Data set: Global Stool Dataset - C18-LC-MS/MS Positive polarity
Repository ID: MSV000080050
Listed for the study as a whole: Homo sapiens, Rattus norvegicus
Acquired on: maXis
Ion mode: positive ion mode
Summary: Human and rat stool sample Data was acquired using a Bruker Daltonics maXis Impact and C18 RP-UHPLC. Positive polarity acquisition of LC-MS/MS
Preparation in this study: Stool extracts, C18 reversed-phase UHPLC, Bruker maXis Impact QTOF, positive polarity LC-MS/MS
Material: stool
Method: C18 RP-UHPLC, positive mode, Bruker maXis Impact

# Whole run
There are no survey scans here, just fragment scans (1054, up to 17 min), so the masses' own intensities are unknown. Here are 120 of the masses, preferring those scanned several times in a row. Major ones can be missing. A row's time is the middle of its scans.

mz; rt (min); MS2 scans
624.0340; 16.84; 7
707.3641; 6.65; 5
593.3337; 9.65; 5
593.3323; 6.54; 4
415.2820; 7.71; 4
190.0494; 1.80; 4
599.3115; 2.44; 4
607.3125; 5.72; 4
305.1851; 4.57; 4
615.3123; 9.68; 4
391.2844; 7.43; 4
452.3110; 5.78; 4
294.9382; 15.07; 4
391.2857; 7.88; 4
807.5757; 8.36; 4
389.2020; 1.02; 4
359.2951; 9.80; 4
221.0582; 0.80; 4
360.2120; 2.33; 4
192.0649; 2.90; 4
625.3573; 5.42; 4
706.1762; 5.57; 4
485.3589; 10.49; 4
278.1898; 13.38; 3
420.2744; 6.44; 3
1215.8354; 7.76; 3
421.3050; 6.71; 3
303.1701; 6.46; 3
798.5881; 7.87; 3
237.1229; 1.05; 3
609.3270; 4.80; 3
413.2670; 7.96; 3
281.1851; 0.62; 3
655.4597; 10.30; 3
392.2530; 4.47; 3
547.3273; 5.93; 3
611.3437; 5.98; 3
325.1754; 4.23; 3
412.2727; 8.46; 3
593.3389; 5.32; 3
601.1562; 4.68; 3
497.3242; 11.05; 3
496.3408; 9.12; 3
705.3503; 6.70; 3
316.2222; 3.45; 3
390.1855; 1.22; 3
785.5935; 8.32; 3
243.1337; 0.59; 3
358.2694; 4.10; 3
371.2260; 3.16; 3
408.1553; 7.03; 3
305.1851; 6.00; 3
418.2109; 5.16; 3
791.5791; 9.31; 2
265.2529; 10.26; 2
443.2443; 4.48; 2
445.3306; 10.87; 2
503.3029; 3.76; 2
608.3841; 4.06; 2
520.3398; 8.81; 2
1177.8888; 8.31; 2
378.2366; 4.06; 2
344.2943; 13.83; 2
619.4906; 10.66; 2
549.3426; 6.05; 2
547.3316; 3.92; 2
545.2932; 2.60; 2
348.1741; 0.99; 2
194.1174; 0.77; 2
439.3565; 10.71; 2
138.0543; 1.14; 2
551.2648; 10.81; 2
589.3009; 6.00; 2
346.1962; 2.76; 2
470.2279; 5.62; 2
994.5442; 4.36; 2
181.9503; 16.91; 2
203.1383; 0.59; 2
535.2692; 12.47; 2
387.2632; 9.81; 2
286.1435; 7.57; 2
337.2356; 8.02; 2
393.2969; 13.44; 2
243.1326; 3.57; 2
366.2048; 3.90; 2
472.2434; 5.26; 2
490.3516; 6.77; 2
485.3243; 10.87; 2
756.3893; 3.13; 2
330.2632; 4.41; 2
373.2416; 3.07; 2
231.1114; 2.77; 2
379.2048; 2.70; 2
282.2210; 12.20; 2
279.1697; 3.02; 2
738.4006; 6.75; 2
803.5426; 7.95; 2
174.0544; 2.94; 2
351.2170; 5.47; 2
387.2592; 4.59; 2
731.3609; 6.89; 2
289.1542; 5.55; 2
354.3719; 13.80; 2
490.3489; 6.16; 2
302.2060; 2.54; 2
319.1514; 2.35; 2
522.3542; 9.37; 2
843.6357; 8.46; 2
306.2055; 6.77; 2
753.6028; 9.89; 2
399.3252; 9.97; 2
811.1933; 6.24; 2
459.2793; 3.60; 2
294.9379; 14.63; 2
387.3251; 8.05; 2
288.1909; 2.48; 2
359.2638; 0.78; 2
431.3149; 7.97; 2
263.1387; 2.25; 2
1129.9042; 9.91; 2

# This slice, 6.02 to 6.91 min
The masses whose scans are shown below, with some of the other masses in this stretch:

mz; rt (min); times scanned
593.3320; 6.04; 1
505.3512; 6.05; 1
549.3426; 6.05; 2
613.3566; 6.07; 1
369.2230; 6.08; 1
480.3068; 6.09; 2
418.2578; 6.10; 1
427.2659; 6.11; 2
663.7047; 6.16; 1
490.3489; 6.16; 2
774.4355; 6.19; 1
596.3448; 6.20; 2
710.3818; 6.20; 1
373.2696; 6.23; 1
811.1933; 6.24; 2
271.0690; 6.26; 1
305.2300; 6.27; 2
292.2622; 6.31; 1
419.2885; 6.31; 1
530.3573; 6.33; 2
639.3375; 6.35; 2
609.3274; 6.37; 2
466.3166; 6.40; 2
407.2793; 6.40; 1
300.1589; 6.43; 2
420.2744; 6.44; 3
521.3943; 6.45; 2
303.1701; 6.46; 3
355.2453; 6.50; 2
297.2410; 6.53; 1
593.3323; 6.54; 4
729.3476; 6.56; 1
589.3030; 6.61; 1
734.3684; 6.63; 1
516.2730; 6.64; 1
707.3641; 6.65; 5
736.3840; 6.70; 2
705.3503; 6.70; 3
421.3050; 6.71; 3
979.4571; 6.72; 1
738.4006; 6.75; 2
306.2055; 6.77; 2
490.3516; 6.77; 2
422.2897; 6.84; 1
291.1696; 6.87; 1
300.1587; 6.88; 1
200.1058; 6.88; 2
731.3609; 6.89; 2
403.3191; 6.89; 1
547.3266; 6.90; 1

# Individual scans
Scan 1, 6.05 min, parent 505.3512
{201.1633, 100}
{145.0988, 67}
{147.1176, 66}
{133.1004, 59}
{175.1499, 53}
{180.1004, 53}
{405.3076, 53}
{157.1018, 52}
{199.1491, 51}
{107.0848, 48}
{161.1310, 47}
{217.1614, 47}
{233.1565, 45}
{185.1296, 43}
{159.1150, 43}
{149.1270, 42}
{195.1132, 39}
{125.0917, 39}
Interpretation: The ion is C30H49O6+.

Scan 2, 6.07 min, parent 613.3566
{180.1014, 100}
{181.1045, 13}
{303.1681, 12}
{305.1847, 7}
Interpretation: Best ion formula, uncertain: C33H49N4O7+. Class: Tetrapyrroles and derivatives.
Assigned peaks: 180.1014: C10H14NO2+; 303.1681: C17H23N2O3+; 305.1847: C17H25N2O3+

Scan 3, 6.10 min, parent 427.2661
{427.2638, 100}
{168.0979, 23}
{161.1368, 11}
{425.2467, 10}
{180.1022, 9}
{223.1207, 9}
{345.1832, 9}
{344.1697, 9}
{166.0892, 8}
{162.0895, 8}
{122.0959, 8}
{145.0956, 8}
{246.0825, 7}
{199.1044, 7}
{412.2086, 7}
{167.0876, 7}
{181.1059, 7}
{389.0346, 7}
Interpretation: Small ions: 122.0959 C8H12N+. Formula: undetermined. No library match.

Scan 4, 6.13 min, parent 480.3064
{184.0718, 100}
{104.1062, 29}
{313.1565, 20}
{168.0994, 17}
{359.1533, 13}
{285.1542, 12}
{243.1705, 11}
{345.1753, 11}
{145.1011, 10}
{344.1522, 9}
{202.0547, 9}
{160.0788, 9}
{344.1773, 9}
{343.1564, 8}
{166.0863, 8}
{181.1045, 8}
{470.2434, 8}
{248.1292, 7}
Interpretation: [M+H]+ of LPC 15:1, C23H46NO7P (rule-based lipid annotation).
Assigned peaks: 104.1062: C5H14NO+; 145.1011: C11H13+; 166.0863: C9H12NO2+; 184.0718: C5H15NO4P+

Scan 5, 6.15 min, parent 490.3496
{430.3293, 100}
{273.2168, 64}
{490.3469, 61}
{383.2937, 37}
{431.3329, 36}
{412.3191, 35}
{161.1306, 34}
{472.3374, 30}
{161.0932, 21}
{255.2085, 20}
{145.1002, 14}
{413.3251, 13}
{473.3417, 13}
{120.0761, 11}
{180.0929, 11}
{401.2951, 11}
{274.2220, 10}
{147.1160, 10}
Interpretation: Neutral losses: H2O to 472.3374, C2H4O2 to 430.3293. Small ions: 147.1160 C11H15+, 145.1002 C11H13+. Formula candidates: C27H49NNaO5+ 0.09. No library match.

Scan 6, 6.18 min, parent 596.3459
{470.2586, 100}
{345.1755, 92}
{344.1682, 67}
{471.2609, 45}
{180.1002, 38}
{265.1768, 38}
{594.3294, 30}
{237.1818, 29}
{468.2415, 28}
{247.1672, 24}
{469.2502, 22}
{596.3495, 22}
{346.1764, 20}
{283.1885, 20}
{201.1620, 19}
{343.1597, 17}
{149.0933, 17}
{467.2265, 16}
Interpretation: Formula: undetermined. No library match.

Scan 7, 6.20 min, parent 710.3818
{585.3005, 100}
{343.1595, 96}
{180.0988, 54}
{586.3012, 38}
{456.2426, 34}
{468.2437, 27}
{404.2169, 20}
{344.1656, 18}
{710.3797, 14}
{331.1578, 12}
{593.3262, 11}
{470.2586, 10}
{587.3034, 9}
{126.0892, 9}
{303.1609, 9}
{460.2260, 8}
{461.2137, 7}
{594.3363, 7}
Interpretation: Level 4: C40H48FN7O4 | [M+H]+.
Assigned peaks: 331.1578: C22H20FN2+; 343.1595: C23H20FN2+; 585.3005: C38H38FN4O+; 593.3262: C37H42FN4O2+; 710.3797: precursor

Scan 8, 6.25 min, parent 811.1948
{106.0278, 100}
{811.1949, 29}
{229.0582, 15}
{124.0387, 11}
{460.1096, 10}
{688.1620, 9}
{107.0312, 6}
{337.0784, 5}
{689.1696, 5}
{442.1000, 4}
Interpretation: [M+H]+ of C42H30N6O12, probably inositol hexanicotinate, O=C(OC1C(OC(=O)c2cccnc2)C(OC(=O)c2cccnc2)C(OC(=O)c2cccnc2)C(OC(=O)c2cccnc2)C1OC(=O)c1cccnc1)c1cccnc1. Class: Carboxylic acids and derivatives.
Assigned peaks: 106.0278: C6H4NO+ (*C(=O)c1cccnc1); 124.0387: C6H6NO2+ (*OC(=O)c1cccnc1); 688.1620: C36H26N5O10+; 811.1949: precursor
Chance of each structure for C42H30N6O12 [M+H]+: inositol hexanicotinate, O=C(OC1C(OC(=O)c2cccnc2)C(OC(=O)c2cccnc2)C(OC(=O)c2cccnc2)C(OC(=O)c2cccnc2)C1OC(=O)c1cccnc1)c1cccnc1 (0.81); other (0.19)

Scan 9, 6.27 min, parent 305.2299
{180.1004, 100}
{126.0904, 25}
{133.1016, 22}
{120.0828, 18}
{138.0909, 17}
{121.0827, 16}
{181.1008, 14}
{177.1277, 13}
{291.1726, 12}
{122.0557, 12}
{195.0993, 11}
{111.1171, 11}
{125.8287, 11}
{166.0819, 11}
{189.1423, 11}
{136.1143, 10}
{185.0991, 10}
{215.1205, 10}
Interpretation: Small ions: 133.1016 C10H13+, 111.1171 C8H15+. Formula: undetermined. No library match.

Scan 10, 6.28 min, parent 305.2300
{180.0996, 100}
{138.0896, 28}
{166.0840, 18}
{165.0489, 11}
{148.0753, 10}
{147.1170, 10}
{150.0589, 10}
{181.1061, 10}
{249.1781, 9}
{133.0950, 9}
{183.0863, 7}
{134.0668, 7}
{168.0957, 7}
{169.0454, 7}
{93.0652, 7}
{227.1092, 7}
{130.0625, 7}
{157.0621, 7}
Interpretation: Small ions: 147.1170 C11H15+. Formula: undetermined. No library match.

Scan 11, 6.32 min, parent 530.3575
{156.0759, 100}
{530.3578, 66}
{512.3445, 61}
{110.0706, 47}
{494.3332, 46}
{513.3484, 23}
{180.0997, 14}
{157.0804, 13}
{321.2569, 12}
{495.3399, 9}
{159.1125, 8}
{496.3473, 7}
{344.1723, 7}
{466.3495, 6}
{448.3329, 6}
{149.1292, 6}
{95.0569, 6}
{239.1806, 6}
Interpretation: Likely His-DCA, CC(CCC(=O)NC(Cc1cnc[nH]1)C(=O)O)C1CCC2C3CCC4CC(O)CCC4(C)C3CC(O)C12C or a close isomer (C30H47N3O5, [M+H]+). Class: Steroids and steroid derivatives.
Assigned peaks: 110.0706: C5H8N3+; 156.0759: C6H10N3O2+; 159.1125: C7H15N2O2+; 321.2569: C24H33+; 448.3329: C29H42N3O+; 512.3445: C30H46N3O4+ loss of H2O; 530.3578: precursor

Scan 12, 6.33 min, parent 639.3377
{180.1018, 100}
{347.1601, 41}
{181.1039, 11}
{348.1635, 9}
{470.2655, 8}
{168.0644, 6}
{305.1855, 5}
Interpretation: C34H47N4O8+; most likely C34H46N4O8 as [M+H]+. No structure assigned.
Assigned peaks: 168.0644: C8H10NO3+; 180.1018: C10H14NO2+; 305.1855: C17H25N2O3+; 347.1601: C18H23N2O5+

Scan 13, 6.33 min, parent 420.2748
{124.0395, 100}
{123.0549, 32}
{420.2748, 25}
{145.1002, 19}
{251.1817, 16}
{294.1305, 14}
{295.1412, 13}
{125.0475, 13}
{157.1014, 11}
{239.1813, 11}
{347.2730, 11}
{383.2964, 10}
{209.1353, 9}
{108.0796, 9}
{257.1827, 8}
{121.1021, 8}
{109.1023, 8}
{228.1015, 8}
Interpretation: Best ion formula, uncertain: C24H38NO5+.
Assigned peaks: 108.0796: C7H10N+; 124.0395: C6H6NO2+; 125.0475: C6H7NO2+•; 145.1002: C11H13+; 157.1014: C12H13+; 228.1015: C14H14NO2+; 295.1412: C15H21NO5+•; 420.2748: precursor

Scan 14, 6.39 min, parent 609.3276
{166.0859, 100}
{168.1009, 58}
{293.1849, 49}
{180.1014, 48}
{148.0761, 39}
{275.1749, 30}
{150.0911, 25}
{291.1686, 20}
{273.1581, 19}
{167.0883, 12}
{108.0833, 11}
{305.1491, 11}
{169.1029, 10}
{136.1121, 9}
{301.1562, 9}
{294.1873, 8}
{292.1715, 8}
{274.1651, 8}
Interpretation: C33H45N4O7+; most likely C33H44N4O7 as [M+H]+. No structure assigned. Class: Tetrapyrroles and derivatives.
Assigned peaks: 136.1121: C9H14N+; 148.0761: C9H10NO+; 150.0911: C9H12NO+; 166.0859: C9H12NO2+; 168.1009: C9H14NO2+; 180.1014: C10H14NO2+; 273.1581: C16H21N2O2+; 274.1651: C13H24NO5+; 275.1749: C16H23N2O2+; 291.1686: C16H23N2O3+; 293.1849: C16H25N2O3+; 305.1491: C16H21N2O4+
Chance of each structure for C33H44N4O7 [M+H]+: CCC1=C(C)C(Cc2[nH]c(Cc3[nH]c(CC4NC(=O)C(C)=C4CCO)c(C)c3CCC(=O)O)c(CCC(=O)O)c2C)NC1=O (0.10); other (0.90)

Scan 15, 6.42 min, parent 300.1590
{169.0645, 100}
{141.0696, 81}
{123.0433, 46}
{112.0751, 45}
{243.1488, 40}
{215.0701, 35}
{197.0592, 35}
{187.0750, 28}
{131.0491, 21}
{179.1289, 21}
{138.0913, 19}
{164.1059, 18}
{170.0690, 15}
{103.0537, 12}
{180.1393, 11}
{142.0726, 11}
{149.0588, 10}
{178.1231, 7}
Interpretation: [M+H]+ of C18H21NO3; best candidate, uncertain: O=C(C=CC=CC=Cc1ccc(O)c(O)c1)N1CCCCC1.
Assigned peaks: 103.0537: C8H7+; 112.0751: C6H10NO+; 123.0433: C7H7O2+; 131.0491: C9H7O+; 138.0913: C8H12NO+; 141.0696: C11H9+; 149.0588: C9H9O2+; 164.1059: C10H14NO+; 169.0645: C12H9O+; 178.1231: C11H16NO+; 179.1289: C11H17NO+•; 187.0750: C12H11O2+; 197.0592: C13H9O2+; 215.0701: C13H11O3+ loss of C5H11N
Chance of each structure for C18H21NO3 [M+H]+: O=C(C=CC=CC=Cc1ccc(O)c(O)c1)N1CCCCC1 (0.66); other (0.34)

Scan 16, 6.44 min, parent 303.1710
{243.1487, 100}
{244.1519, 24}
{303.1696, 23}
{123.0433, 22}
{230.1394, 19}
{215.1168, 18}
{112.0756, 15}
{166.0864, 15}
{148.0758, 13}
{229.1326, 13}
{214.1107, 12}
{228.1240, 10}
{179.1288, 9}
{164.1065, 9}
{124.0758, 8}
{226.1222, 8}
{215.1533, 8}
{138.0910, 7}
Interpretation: [M+H]+ of C17H22N2O3; a weak lead is CCC1=C(C)C(=O)NC1=Cc1[nH]c(C)c(CCC(=O)O)c1C or something close to it.
Assigned peaks: 112.0756: C6H10NO+; 123.0433: C7H7O2+; 124.0758: C7H10NO+; 138.0910: C8H12NO+; 148.0758: C9H10NO+; 164.1065: C10H14NO+; 166.0864: C9H12NO2+; 215.1168: C13H15N2O+ loss of C4H8O2; 215.1533: C14H19N2+ loss of C3H4O3; 226.1222: C15H16NO+ loss of C2H7NO2; 228.1240: C14H16N2O+•; 229.1326: C14H17N2O+ loss of C3H6O2; 230.1394: C14H18N2O+•; 243.1487: C15H19N2O+ loss of C2H4O2; 303.1696: precursor
Chance of each structure for C17H22N2O3 [M+H]+: CCC1=C(C)C(=O)NC1=Cc1[nH]c(C)c(CCC(=O)O)c1C (0.20); CCC1=C(CC)C(=Cc2[nH]cc(CCC(=O)O)c2C)NC1=O (0.04); CCC1=C(C)C(=O)NC1=Cc1cc(C)c(CCCC(=O)O)[nH]1 (0.03); other (0.73)

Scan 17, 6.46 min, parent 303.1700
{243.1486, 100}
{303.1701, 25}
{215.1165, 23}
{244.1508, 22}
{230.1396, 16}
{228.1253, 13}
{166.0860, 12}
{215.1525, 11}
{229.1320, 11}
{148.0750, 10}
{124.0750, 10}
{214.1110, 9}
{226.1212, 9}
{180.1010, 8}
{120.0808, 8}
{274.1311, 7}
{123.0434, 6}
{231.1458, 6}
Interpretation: The ion is C17H23N2O3+. Class: Tetrapyrroles and derivatives.
Assigned peaks: 120.0808: C8H10N+; 123.0434: C7H7O2+; 124.0750: C7H10NO+; 148.0750: C9H10NO+; 166.0860: C9H12NO2+; 180.1010: C10H14NO2+; 215.1165: C13H15N2O+ loss of C4H8O2; 215.1525: C14H19N2+ loss of C3H4O3; 226.1212: C15H16NO+ loss of C2H7NO2; 228.1253: C14H16N2O+•; 229.1320: C14H17N2O+ loss of C3H6O2; 230.1396: C14H18N2O+•; 243.1486: C15H19N2O+ loss of C2H4O2; 303.1701: precursor

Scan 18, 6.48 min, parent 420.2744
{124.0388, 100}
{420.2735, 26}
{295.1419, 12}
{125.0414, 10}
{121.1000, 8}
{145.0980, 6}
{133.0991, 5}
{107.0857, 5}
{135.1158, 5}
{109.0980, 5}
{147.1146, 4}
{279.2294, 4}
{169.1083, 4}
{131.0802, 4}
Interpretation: Best ion formula, uncertain: C24H38NO5+.
Assigned peaks: 107.0857: C8H11+; 121.1000: C9H13+; 124.0388: C6H6NO2+; 135.1158: C10H15+; 279.2294: C18H31O2+; 295.1419: C15H21NO5+•; 420.2735: precursor

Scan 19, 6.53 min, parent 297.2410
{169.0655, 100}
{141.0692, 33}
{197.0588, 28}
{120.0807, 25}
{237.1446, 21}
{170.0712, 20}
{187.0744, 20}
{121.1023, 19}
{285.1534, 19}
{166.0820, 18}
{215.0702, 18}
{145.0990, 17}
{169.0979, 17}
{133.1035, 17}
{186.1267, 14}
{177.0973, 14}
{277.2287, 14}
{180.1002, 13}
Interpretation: Formula: undetermined. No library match.

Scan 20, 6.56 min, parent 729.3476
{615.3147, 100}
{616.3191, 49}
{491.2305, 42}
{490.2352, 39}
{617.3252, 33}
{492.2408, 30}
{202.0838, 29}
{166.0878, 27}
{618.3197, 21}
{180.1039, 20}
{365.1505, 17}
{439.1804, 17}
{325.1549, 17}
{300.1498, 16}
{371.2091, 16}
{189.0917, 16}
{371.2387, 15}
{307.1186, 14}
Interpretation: Level 4: C39H43F3N8O3 | [M+H]+.
Assigned peaks: 166.0878: C6H13FNO3+; 180.1039: C5H12F2N5+; 189.0917: C9H14FO3+

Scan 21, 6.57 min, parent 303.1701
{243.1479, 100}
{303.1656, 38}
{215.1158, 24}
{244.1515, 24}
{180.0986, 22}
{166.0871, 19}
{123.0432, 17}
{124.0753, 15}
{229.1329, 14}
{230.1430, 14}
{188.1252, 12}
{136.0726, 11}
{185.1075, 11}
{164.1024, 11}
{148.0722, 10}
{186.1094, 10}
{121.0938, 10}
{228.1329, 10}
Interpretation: C17H23N2O3+; most likely C17H22N2O3 as [M+H]+. No structure assigned.

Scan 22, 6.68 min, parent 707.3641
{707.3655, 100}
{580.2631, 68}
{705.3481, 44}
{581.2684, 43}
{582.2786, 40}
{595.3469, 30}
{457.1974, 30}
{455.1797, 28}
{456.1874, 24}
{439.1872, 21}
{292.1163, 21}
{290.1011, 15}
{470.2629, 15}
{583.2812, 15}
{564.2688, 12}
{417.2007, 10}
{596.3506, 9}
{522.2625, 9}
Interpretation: Formula candidates: C38H51N4O9+ 0.15. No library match.

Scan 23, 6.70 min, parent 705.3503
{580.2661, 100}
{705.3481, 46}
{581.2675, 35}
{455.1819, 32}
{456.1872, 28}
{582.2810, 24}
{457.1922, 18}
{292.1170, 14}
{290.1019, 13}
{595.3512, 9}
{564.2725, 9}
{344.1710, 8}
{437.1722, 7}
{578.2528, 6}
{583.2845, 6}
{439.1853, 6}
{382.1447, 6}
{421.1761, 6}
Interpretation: Best ion formula, uncertain: C38H49N4O9+. This ion alone may not settle the call.
Assigned peaks: 290.1019: C15H16NO5+; 292.1170: C15H18NO5+; 344.1710: C16H26NO7+; 437.1722: C29H25O4+; 439.1853: C24H27N2O6+; 456.1872: C24H28N2O7+•; 457.1922: C19H29N4O9+; 564.2725: C36H38NO5+; 578.2528: C36H36NO6+; 705.3481: precursor

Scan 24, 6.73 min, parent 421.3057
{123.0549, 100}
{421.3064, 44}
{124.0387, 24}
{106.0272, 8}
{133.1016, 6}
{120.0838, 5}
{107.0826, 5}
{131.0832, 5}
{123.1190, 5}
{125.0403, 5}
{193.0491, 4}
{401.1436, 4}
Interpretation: Best ion formula, uncertain: C24H41N2O4+.
Assigned peaks: 123.0549: C6H7N2O+; 124.0387: C6H6NO2+; 133.1016: C10H13+; 193.0491: C10H9O4+; 421.3064: precursor

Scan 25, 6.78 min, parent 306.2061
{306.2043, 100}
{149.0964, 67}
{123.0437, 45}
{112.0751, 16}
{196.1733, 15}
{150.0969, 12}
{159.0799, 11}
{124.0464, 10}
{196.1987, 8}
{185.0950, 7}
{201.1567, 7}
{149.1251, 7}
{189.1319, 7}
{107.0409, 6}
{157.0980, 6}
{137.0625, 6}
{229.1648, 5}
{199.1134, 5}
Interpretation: C18H28NO3+; most likely C18H27NO3 as [M+H]+. No structure assigned.
Assigned peaks: 112.0751: C6H10NO+; 123.0437: C7H7O2+; 149.0964: C10H13O+; 159.0799: C11H11O+; 306.2043: precursor

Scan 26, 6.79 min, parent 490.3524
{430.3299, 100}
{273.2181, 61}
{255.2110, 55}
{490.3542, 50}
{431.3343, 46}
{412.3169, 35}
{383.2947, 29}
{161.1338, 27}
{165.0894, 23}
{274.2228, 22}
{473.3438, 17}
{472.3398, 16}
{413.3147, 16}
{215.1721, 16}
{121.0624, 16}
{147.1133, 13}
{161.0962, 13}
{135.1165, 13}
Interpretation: The ion is C29H48NO5+. This scan alone may not settle the call.

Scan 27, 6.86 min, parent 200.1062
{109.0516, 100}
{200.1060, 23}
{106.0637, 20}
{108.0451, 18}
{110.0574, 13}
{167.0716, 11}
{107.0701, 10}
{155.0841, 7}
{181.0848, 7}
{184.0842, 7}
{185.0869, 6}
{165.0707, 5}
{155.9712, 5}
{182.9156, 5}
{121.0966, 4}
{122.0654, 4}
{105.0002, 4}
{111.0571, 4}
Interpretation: C13H14NO+; most likely C13H13NO as [M+H]+. No structure assigned. Class: Benzene and substituted derivatives. This scan alone may not settle the call.
Assigned peaks: 109.0516: C6H7NO+•; 155.0841: C12H11+ loss of CH3NO; 167.0716: C12H9N+•; 200.1060: precursor

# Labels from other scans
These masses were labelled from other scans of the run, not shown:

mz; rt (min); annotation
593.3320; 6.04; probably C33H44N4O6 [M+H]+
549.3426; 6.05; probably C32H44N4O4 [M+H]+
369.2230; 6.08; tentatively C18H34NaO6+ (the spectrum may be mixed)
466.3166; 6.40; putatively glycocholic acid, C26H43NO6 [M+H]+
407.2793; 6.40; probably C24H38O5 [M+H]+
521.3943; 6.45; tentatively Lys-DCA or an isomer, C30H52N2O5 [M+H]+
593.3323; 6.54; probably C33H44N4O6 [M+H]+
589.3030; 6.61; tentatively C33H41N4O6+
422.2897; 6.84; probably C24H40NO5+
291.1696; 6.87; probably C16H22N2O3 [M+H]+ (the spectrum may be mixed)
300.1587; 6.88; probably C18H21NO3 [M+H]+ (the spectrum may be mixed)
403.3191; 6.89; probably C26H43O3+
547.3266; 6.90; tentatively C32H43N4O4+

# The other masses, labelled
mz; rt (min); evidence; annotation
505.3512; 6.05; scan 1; probably C30H49O6+
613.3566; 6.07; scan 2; tentatively C33H49N4O7+
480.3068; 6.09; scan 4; LPC 15:1, C23H46NO7P [M+H]+
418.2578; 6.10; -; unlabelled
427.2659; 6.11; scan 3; unlabelled
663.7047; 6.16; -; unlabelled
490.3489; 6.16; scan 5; unlabelled
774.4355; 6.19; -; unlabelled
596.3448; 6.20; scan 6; unlabelled
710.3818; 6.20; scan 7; probably C40H48FN7O4 [M+H]+
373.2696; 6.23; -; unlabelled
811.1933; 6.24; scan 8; likely inositol hexanicotinate, C42H30N6O12 [M+H]+
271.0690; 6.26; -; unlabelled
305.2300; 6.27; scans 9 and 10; unlabelled
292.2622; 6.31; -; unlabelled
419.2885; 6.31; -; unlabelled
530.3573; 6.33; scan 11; likely His-DCA or an isomer, C30H47N3O5 [M+H]+
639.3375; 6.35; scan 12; probably C34H46N4O8 [M+H]+
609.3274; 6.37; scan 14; probably C33H44N4O7 [M+H]+
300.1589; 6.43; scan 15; tentatively O=C(C=CC=CC=Cc1ccc(O)c(O)c1)N1CCCCC1, C18H21NO3 [M+H]+
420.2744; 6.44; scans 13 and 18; tentatively C24H38NO5+
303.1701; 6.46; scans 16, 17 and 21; tentatively CCC1=C(C)C(=O)NC1=Cc1[nH]c(C)c(CCC(=O)O)c1C or an isomer, C17H22N2O3 [M+H]+
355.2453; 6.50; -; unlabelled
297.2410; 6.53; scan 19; unlabelled
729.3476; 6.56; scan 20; probably C39H43F3N8O3 [M+H]+
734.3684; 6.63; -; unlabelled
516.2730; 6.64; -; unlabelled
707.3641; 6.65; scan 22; unlabelled
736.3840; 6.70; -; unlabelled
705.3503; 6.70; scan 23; tentatively C38H49N4O9+
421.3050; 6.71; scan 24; tentatively C24H41N2O4+
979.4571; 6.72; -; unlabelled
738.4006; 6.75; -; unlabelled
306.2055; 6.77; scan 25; probably C18H27NO3 [M+H]+
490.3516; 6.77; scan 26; probably C29H48NO5+
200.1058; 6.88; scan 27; probably C13H13NO [M+H]+
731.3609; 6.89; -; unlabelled